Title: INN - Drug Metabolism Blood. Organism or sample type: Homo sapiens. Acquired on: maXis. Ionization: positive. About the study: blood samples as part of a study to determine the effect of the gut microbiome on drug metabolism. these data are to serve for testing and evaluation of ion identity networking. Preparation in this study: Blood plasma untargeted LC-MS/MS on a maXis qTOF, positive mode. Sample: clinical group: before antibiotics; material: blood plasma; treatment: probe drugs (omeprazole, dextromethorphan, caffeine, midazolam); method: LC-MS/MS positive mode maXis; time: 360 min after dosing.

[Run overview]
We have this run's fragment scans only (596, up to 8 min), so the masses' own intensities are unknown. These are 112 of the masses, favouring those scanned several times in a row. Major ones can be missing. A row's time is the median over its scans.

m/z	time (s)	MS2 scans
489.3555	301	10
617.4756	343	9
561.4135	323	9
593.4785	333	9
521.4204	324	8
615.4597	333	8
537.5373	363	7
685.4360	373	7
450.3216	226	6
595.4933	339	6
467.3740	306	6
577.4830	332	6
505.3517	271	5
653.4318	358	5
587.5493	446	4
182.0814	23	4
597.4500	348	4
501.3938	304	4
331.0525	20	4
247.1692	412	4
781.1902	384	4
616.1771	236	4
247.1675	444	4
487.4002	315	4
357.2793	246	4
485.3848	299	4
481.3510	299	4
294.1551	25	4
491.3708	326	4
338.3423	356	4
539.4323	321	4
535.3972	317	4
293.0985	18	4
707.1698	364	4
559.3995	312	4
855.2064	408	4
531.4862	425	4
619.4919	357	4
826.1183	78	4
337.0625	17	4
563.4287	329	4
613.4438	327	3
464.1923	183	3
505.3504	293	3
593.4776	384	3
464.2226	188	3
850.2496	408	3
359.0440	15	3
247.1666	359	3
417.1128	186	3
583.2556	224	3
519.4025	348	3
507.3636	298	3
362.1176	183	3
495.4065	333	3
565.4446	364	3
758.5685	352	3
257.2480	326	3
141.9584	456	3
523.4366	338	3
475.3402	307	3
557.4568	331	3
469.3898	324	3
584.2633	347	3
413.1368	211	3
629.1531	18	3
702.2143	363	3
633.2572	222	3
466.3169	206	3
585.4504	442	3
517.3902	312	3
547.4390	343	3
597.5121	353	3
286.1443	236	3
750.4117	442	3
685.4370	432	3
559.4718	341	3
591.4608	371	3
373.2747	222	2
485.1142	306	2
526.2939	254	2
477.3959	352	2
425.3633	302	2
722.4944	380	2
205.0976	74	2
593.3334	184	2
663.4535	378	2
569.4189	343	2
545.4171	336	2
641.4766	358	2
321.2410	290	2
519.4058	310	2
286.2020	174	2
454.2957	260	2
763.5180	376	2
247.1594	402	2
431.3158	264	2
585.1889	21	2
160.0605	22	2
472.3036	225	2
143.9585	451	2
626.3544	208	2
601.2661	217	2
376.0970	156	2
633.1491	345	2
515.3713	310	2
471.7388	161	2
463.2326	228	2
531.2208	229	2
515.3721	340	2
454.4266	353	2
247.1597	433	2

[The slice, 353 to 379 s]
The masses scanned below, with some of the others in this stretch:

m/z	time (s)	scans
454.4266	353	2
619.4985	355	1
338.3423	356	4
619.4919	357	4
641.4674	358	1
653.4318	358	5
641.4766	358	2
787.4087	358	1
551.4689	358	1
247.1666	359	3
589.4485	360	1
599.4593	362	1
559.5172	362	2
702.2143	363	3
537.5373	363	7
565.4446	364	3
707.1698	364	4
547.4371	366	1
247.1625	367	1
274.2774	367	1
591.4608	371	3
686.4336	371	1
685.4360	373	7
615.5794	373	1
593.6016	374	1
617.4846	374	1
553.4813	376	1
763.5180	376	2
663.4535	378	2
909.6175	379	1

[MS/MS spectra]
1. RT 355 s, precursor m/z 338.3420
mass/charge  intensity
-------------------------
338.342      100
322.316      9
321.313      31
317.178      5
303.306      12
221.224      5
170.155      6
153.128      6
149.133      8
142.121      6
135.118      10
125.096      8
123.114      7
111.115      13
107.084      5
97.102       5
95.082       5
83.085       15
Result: Composition C22H44NO+; not identified further.
Peak formulas, by exact mass:
- 338.342 C22H44NO+ precursor
- 321.313 C22H41O+ (NH3 lost)
- 303.306 C22H39+ (H2O + NH3 lost)
- 170.155 C10H20NO+
- 153.128 C10H17O+
- 149.133 C11H17+
- 142.121 C8H16NO+
- 135.118 C10H15+
- 125.096 C8H13O+
- 111.115 C8H15+
- 97.102 C7H13+
- 83.085 C6H11+

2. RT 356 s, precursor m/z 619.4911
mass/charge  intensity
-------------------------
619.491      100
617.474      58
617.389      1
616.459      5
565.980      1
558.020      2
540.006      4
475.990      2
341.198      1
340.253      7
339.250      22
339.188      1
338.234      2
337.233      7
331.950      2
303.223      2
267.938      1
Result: Ion formula probably C36H68NaO6+. This ion alone may not settle the call.

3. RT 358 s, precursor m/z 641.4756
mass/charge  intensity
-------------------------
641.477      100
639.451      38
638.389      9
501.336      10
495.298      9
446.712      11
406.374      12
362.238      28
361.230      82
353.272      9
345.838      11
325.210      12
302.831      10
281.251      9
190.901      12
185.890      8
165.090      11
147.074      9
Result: Ion formula probably C40H65O6+. A better scan would help confirm this. Some main peaks are unassigned, so the spectrum may be mixed.

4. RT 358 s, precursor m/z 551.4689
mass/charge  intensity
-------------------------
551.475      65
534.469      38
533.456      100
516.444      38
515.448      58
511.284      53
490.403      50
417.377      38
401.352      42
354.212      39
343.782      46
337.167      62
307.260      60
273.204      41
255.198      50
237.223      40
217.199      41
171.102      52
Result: Ion formula probably C34H63O5+. A better scan would help confirm this.

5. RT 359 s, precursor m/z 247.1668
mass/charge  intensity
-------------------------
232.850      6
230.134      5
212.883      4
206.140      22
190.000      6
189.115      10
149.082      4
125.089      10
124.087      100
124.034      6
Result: Ion formula probably C12H19N6+. A better scan would help confirm this.
Peak formulas, by exact mass:
- 206.140 C10H16N5+ (C2H3N lost)
- 189.115 C10H13N4+ (C2H6N2 lost)
- 149.082 C7H9N4+ (C5H10N2 lost)
- 124.087 C6H10N3+

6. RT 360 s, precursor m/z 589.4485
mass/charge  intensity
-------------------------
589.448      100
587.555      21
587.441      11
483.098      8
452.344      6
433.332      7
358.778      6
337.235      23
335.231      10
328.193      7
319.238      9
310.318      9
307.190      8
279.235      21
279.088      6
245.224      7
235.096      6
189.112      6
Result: Ion formula probably C34H62NaO6+. This ion alone may not settle the call.

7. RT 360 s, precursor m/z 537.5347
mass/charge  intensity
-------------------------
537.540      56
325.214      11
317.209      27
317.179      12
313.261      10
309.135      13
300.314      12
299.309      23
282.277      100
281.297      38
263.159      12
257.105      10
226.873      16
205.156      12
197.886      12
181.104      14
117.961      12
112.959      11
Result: Composition C34H69N2O2+; not identified further. A better scan would help confirm this.

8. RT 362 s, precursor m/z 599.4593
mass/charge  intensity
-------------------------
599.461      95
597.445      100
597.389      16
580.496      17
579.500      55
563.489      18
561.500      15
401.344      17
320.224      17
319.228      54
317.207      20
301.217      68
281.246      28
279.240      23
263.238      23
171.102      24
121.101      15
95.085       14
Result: Ion formula probably C36H64NaO5+. This ion alone may not settle the call.

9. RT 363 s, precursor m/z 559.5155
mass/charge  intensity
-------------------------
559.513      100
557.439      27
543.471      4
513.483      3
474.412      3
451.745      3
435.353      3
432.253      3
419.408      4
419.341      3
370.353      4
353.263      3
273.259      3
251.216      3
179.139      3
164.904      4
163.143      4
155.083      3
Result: Ion formula probably C34H68N2NaO2+. This ion alone may not settle the call.

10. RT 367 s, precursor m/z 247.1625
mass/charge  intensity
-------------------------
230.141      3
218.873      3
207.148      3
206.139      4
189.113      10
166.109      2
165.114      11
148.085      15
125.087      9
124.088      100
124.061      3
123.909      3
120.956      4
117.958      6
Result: The ion at 124.088 would be the monomer if this is a proton-bound dimer. Candidate ion formulas, none certain: C11H23N2O4+, score 0.19. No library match.

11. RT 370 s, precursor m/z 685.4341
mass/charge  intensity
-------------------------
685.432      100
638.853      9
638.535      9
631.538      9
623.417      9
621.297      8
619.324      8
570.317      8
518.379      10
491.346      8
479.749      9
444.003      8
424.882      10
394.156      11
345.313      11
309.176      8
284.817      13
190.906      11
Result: Composition C42H63NaO4P+; not identified further. This ion alone may not settle the call.

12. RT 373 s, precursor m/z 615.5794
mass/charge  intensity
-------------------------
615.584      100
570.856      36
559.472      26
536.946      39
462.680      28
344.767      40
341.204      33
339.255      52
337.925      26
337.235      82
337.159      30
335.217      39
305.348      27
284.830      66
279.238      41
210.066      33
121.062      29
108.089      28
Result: Ion formula probably C38H76N2NaO2+. This ion alone may not settle the call. Some main peaks are unassigned, so the spectrum may be mixed.

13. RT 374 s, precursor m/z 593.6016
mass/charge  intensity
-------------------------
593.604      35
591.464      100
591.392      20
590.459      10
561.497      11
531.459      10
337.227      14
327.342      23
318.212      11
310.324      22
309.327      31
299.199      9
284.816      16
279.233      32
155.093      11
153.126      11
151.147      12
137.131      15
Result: Ion formula probably C38H77N2O2+. A better scan would help confirm this.

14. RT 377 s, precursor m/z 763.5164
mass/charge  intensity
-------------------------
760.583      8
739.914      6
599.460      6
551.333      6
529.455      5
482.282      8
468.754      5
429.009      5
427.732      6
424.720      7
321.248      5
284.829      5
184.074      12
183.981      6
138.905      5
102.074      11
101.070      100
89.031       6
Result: Ion formula probably C42H77NaO8P+. This ion alone may not settle the call. Some main peaks are unassigned, so the spectrum may be mixed.

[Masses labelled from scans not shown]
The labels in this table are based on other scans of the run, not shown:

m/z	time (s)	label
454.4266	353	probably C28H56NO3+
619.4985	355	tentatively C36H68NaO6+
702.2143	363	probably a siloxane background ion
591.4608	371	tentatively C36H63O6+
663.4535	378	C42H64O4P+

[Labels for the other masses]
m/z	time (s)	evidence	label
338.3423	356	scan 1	C22H44NO+
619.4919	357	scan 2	tentatively C36H68NaO6+
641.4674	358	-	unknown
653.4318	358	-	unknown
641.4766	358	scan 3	tentatively C40H65O6+ (the spectrum may be mixed)
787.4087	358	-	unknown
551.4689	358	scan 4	tentatively C34H63O5+
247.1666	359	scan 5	tentatively C12H19N6+
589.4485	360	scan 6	tentatively C34H62NaO6+
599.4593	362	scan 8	tentatively C36H64NaO5+
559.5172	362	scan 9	tentatively C34H68N2NaO2+
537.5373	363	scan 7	probably C34H69N2O2+
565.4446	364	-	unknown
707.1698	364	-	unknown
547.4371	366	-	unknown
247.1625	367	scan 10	unknown
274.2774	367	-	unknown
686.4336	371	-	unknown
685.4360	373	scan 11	probably C42H63NaO4P+
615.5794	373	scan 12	tentatively C38H76N2NaO2+ (the spectrum may be mixed)
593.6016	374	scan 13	tentatively C38H77N2O2+
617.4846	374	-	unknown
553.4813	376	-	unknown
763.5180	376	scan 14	tentatively C42H77NaO8P+ (the spectrum may be mixed)
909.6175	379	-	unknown